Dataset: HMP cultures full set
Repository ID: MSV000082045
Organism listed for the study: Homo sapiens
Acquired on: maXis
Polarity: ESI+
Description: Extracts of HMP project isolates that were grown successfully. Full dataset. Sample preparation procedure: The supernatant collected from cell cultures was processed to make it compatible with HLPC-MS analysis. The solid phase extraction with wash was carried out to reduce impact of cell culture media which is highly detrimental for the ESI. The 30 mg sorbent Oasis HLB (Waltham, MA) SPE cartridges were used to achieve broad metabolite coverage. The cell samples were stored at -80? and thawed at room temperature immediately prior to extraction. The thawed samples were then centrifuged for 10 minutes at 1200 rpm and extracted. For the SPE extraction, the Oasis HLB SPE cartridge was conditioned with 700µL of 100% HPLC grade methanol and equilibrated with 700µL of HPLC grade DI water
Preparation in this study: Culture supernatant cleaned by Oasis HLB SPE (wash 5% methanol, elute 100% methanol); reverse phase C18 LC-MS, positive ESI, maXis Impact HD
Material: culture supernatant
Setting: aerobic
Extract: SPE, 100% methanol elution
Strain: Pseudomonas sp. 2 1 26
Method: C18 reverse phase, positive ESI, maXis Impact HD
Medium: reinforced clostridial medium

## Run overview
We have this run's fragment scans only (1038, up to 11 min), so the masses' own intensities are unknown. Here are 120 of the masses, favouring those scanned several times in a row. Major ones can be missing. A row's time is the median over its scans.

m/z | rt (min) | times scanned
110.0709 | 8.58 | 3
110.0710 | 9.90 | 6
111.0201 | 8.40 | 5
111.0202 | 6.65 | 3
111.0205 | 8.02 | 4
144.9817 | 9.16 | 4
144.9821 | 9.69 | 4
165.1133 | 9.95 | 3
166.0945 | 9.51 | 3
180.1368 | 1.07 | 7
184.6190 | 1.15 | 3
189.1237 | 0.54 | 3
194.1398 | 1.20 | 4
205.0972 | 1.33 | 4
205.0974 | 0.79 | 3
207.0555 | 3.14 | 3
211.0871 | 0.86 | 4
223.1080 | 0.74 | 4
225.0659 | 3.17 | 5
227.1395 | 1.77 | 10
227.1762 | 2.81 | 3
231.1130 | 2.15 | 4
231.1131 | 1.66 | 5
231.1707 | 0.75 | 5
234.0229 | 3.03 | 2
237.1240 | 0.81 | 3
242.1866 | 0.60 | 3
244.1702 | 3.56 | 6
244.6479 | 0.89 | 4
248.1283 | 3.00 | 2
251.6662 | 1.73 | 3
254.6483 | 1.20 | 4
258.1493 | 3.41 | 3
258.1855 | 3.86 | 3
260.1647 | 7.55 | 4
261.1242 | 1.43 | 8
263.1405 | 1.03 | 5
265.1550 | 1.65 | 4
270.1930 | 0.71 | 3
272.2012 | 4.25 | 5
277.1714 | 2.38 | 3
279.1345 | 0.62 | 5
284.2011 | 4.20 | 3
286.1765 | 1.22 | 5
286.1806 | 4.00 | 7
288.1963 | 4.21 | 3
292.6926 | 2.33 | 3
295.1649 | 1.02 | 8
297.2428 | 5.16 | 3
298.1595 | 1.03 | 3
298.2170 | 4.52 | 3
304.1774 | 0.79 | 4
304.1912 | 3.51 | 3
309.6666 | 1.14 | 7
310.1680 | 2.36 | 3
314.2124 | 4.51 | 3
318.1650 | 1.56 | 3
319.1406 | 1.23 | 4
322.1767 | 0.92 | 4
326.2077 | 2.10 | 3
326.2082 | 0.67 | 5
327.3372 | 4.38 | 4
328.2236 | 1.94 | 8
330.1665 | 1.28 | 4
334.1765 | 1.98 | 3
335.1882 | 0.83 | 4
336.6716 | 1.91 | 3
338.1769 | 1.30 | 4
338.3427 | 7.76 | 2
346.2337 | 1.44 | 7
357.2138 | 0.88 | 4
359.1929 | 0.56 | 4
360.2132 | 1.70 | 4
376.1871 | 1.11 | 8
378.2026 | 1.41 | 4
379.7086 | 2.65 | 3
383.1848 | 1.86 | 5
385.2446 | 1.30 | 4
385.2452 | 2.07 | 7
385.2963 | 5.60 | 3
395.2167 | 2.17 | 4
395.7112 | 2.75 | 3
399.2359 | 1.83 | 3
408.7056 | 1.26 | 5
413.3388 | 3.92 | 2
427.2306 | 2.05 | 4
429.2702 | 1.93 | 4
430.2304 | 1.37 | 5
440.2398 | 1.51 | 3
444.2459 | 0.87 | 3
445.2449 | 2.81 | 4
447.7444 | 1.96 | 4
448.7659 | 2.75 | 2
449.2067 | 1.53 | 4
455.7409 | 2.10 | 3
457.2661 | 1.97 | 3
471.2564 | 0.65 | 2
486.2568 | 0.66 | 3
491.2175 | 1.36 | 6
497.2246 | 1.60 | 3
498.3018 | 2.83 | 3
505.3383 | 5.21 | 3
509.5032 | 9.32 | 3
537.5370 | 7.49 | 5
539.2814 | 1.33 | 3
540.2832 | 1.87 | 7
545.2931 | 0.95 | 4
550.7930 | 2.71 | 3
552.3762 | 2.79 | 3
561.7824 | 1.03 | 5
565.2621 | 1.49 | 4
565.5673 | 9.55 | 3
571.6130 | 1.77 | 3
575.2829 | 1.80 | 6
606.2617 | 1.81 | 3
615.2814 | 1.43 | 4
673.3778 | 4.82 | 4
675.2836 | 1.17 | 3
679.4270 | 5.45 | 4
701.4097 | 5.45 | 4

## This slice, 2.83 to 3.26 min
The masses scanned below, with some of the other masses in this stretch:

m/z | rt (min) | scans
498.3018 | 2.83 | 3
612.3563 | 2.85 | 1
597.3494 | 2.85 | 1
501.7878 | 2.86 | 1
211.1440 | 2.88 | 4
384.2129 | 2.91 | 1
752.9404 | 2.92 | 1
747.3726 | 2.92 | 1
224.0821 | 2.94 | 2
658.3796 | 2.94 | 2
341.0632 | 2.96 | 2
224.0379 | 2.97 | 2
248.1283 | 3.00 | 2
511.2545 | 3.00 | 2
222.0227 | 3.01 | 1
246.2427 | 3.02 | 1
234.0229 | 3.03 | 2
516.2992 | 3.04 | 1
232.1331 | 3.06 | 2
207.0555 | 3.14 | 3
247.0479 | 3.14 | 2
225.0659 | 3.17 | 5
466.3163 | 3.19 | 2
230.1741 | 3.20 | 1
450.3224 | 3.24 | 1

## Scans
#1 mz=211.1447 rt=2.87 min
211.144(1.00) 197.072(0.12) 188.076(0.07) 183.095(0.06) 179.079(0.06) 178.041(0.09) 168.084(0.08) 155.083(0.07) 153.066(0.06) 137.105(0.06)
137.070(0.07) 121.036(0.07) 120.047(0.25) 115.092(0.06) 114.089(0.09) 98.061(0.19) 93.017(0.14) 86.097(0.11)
Best ion formula, uncertain: C11H19N2O2+.

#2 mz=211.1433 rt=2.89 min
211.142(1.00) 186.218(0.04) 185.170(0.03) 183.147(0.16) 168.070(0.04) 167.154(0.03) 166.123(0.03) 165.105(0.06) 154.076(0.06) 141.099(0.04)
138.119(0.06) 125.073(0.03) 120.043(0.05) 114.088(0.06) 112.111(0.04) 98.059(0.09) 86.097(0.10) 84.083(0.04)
Precursor loses CO to 183.147, CO2 to 167.154. By mass alone: 167.154 C10H19N2+, 86.097 C5H12N+. Commonly read as 86.097 (leucine or isoleucine immonium), though other structures fit.

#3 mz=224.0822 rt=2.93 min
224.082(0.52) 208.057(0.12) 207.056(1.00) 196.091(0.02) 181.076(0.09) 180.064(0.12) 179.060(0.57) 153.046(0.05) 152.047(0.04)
C13H9N3O, [M+H]+: phenazine-1-carboxamide or an isomer (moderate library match). NC(=O)c1cccc2nc3ccccc3nc12. Class: Organoheterocyclic compounds > Diazanaphthalenes.
Annotated peaks: 179.060: C12H7N2+ (CH3NO lost); 207.056: C13H7N2O+ (NH3 lost); 224.082: C13H10N3O+ precursor

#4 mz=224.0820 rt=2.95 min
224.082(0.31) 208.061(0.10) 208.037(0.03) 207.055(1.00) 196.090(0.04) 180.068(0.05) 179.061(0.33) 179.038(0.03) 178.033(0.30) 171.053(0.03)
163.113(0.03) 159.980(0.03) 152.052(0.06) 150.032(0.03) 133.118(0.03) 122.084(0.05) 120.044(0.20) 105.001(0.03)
[M+H]+ of C13H9N3O, probably phenazine-1-carboxamide, NC(=O)c1cccc2nc3ccccc3nc12. (p = 0.88). Class: Diazanaphthalenes. A better scan would help confirm this.
Ranked candidates for C13H9N3O [M+H]+: phenazine-1-carboxamide, NC(=O)c1cccc2nc3ccccc3nc12: 0.88; not listed: 0.12
Annotated peaks: 120.044: C7H6NO+; 179.061: C12H7N2+ (CH3NO lost); 207.055: C13H7N2O+ (NH3 lost); 224.082: C13H10N3O+ precursor

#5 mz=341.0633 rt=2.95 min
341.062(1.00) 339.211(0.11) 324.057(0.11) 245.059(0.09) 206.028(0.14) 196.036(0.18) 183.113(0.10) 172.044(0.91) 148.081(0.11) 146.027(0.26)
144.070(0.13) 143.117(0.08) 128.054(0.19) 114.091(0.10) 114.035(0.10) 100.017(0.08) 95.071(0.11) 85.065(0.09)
By mass alone: 114.091 C6H12NO+, 85.065 C5H9O+.

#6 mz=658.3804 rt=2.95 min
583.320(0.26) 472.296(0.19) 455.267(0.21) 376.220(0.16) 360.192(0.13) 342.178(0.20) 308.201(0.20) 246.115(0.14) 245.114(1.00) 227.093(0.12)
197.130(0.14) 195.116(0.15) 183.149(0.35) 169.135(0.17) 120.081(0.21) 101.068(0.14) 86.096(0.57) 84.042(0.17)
By mass alone: 86.096 C5H12N+. Commonly read as 86.096 (leucine or isoleucine immonium), though other structures fit.

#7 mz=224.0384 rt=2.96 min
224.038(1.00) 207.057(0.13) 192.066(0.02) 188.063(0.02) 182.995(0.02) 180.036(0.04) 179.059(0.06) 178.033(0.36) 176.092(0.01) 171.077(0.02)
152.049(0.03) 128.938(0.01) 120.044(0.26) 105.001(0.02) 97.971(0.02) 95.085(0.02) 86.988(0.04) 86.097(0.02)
Ion formula C10H10NO3S+; adduct and structure open. A better scan would help confirm this.

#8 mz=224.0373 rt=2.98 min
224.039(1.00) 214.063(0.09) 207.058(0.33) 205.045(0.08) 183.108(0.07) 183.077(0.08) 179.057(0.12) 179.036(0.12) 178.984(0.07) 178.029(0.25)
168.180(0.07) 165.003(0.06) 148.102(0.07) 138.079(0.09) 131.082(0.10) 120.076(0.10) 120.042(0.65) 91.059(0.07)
Unknown.

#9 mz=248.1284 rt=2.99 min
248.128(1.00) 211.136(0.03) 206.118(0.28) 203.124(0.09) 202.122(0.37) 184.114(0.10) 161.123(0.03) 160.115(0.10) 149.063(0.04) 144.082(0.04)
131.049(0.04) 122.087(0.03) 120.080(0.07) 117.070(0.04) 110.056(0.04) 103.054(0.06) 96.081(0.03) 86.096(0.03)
C14H18NO3+; most likely C14H17NO3 as [M+H]+. No structure assigned. A better scan would help confirm this. (p = 0.83).
Annotated peaks: 86.096: C5H12N+; 96.081: C6H10N+; 103.054: C8H7+; 117.070: C9H9+; 131.049: C9H7O+; 202.122: C13H16NO+ (CH2O2 lost); 206.118: C12H16NO2+ (C2H2O lost); 248.128: C14H18NO3+ precursor

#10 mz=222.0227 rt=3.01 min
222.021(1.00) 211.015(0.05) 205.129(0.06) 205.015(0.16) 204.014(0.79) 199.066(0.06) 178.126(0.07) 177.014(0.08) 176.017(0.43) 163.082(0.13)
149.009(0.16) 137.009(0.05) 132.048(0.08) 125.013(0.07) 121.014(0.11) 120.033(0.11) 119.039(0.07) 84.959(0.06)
Best ion formula, uncertain: C10H8NO3S+. The call may need more than this one scan.

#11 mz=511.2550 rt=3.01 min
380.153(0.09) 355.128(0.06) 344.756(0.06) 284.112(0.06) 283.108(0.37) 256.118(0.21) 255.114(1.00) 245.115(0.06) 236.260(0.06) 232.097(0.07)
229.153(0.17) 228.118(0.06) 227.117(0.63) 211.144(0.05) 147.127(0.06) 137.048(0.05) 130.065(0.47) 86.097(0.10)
C27H35N4O6+; most likely C27H34N4O6 as [M+H]+. No structure assigned. A better scan would help confirm this. (p = 0.90).
Annotated peaks: 130.065: C9H8N+; 211.144: C11H19N2O2+; 227.117: C14H15N2O+; 232.097: C13H14NO3+; 283.108: C16H15N2O3+; 355.128: C19H19N2O5+

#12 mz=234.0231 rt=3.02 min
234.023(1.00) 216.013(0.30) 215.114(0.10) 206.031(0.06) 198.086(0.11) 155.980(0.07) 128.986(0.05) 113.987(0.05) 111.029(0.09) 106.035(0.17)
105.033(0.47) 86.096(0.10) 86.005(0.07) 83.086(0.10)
Precursor loses H2O to 216.013.

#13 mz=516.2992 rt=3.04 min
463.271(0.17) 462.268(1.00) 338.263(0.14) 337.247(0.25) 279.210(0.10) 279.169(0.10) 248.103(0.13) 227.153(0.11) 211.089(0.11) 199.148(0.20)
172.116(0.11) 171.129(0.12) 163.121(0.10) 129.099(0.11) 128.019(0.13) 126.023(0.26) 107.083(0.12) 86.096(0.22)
Ion formula C26H46NO7S+; adduct and structure open. (p = 0.98). Class: Steroids and steroid derivatives.
Ranked candidates for C26H45NO7S [M+H]+: CC(CCC(=O)NCCS(=O)(=O)O)C1CCC2C3CC(O)C4CC(O)CCC4(C)C3CC(O)C12C: 0.10; CC(CCC(=O)NCCS(=O)(=O)O)C1CCC2C3(O)CCC4CC(O)CCC4(C)C3CC(O)C12C: 0.05; taurohyocholic acid, CC(CCC(=O)NCCS(=O)(=O)O)C1CCC2C3C(O)C(O)C4CC(O)CCC4(C)C3CCC12C: 0.04; Taurocholic acid, CC(CCC(=O)NCCS(=O)(=O)O)C1CCC2C3C(O)CC4CC(O)CCC4(C)C3CC(O)C12C: 0.04; not listed: 0.77
Annotated peaks: 86.096: C5H12N+; 128.019: CH6NO6+; 199.148: C15H19+; 248.103: C14H16O4+•; 279.210: C21H27+; 462.268: C26H40NO4S+ (3 H2O lost)

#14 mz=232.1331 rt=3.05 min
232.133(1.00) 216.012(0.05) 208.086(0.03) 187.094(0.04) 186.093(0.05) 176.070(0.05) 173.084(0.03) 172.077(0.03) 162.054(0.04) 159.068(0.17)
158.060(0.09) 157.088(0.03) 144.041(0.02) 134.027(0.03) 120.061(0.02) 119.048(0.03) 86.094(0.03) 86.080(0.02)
C14H18NO2+; most likely C14H17NO2 as [M+H]+. No structure assigned.

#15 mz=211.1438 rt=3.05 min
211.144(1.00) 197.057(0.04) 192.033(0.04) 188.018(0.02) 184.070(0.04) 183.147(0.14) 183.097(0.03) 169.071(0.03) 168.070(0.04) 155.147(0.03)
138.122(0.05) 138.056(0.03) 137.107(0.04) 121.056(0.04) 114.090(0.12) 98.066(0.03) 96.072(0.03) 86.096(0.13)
Precursor loses CO to 183.147. By mass alone: 137.107 C8H13N2+, 86.096 C5H12N+. Commonly read as 86.096 (leucine or isoleucine immonium), though other structures fit.

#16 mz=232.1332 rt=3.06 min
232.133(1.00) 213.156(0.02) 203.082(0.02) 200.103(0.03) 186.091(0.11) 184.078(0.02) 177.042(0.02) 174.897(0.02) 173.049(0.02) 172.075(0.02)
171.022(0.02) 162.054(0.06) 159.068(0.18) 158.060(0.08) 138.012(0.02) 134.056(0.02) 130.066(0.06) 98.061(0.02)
C14H18NO2+; most likely C14H17NO2 as [M+H]+. No structure assigned. (p = 0.80). Class: Quinolines and derivatives.
Annotated peaks: 98.061: C5H8NO+; 158.060: C10H8NO+ (C4H10O lost); 159.068: C10H9NO+•; 162.054: C9H8NO2+ (C5H10 lost); 172.075: C11H10NO+ (C3H8O lost); 186.091: C12H12NO+ (C2H6O lost); 232.133: C14H18NO2+ precursor

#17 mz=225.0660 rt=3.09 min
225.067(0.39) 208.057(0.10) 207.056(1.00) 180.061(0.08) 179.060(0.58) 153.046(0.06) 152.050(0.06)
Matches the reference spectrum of phenazine-1-carboxylic acid. Formula C13H8N2O2, ion [M+H]+, structure c1ccc2nc3c(C(=O)O)cccc3nc2c1. Compound class: Organoheterocyclic compounds > Diazanaphthalenes.
Annotated peaks: 152.050: C11H6N+ (C2H3NO2 lost); 179.060: C12H7N2+ (CH2O2 lost); 207.056: C13H7N2O+ (H2O lost); 225.067: C13H9N2O2+ precursor

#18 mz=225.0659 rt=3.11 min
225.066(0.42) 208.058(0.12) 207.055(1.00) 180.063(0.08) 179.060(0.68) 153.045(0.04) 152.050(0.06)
Level 2: phenazine-1-carboxylic acid | C13H8N2O2 | [M+H]+ | c12ccccc1nc1cccc(C(=O)O)c1n2. Compound class: Diazanaphthalenes.
Annotated peaks: 152.050: C11H6N+ (C2H3NO2 lost); 179.060: C12H7N2+ (CH2O2 lost); 207.055: C13H7N2O+ (H2O lost); 225.066: C13H9N2O2+ precursor

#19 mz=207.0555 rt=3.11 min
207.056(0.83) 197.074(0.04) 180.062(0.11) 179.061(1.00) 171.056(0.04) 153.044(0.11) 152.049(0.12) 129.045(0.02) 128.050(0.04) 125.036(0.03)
Appears at about the same time as scan 17, and together they fit one molecule, C13H8N2O2, as [M+H]+ there and [M+H-H2O]+ here. The ion is then C13H7N2O+.
Annotated peaks: 152.049: C11H6N+ (C2HNO lost); 179.061: C12H7N2+ (CO lost); 207.056: C13H7N2O+ precursor

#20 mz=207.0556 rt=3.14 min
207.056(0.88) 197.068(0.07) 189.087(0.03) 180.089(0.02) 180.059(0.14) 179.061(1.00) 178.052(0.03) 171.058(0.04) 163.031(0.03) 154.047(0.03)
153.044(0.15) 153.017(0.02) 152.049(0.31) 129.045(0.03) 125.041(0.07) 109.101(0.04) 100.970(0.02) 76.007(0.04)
Comes out with scan 17, and together they fit one molecule, C13H8N2O2, as [M+H]+ there and [M+H-H2O]+ here. So this ion is probably C13H7N2O+.
Annotated peaks: 152.049: C11H6N+ (C2HNO lost); 179.061: C12H7N2+ (CO lost); 207.056: C13H7N2O+ precursor

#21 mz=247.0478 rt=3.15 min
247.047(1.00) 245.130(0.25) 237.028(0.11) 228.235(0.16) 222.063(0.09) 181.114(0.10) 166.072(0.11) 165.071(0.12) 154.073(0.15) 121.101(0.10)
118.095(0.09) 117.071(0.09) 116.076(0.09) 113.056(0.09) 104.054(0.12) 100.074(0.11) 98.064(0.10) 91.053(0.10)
Comes out with scan 17, and together they fit one molecule, C13H8N2O2, as [M+H]+ there and [M+Na]+ here. So this ion is probably C13H8N2NaO2+.

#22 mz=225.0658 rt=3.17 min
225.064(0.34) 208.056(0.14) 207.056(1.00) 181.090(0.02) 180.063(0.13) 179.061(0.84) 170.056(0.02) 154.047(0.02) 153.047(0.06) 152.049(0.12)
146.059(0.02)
Putatively phenazine-1-carboxylic acid (C13H8N2O2, [M+H]+): O=C(O)c1cccc2nc3ccccc3nc12. Class: Organoheterocyclic compounds / Diazanaphthalenes.
Annotated peaks: 152.049: C11H6N+ (C2H3NO2 lost); 179.061: C12H7N2+ (CH2O2 lost); 207.056: C13H7N2O+ (H2O lost); 225.064: C13H9N2O2+ precursor

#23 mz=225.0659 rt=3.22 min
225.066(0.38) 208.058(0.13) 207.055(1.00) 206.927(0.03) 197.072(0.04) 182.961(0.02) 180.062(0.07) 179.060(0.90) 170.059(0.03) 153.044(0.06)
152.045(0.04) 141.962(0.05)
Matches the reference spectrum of phenazine-1-carboxylic acid. Formula C13H8N2O2, ion [M+H]+, structure O=C(O)c1cccc2nc3ccccc3nc12. Belongs to Organoheterocyclic compounds > Diazanaphthalenes.
Annotated peaks: 170.059: C11H8NO+ (C2HNO lost); 179.060: C12H7N2+ (CH2O2 lost); 207.055: C13H7N2O+ (H2O lost); 225.066: C13H9N2O2+ precursor

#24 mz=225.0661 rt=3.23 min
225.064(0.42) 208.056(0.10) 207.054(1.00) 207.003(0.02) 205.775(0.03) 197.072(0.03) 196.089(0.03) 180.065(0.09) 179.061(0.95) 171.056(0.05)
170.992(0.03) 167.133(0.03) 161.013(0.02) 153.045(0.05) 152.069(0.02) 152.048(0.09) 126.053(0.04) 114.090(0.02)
Neutral formula C13H8N2O2 ([M+H]+); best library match phenazine-1-carboxylic acid, SMILES c12ccccc1nc1c(C(=O)O)cccc1n2. Compound class: Organoheterocyclic compounds > Diazanaphthalenes.
Annotated peaks: 171.056: C10H7N2O+ (C3H2O lost); 179.061: C12H7N2+ (CH2O2 lost); 197.072: C12H9N2O+ (CO lost); 207.054: C13H7N2O+ (H2O lost); 225.064: C13H9N2O2+ precursor

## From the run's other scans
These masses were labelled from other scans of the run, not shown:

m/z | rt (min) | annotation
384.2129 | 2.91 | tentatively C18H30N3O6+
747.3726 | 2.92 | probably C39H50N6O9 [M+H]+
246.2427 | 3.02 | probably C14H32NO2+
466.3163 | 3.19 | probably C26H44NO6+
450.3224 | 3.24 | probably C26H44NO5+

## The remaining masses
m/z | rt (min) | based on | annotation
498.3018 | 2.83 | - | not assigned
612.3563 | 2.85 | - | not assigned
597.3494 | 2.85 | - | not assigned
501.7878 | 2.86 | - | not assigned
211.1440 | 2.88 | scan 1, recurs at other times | tentatively C11H19N2O2+ (perhaps background, or a peak's tail)
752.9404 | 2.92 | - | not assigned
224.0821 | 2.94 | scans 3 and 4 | likely phenazine-1-carboxamide, C13H9N3O [M+H]+
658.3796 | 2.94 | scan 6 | not assigned
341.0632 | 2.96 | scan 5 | not assigned
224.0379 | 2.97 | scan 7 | probably C10H10NO3S+
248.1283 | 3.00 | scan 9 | probably C14H17NO3 [M+H]+
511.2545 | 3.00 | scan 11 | probably C27H34N4O6 [M+H]+
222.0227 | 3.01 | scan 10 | tentatively C10H8NO3S+
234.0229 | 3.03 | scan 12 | not assigned
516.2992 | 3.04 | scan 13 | C26H46NO7S+
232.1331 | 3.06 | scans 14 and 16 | probably C14H17NO2 [M+H]+
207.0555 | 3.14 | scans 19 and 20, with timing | probably [M+H-H2O]+ of the molecule that gives 225.0659 (putatively phenazine-1-carboxylic acid)
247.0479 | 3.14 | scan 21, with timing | probably [M+Na]+ of the molecule that gives 225.0659 (putatively phenazine-1-carboxylic acid)
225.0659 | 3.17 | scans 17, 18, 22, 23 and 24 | putatively phenazine-1-carboxylic acid, C13H8N2O2 [M+H]+
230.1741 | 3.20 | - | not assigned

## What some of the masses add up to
- At 3.17 min, 3 masses probably come from one molecule, putatively phenazine-1-carboxylic acid (C13H8N2O2): 225.0659 [M+H]+, 247.0479 [M+Na]+ and 207.0555 [M+H-H2O]+.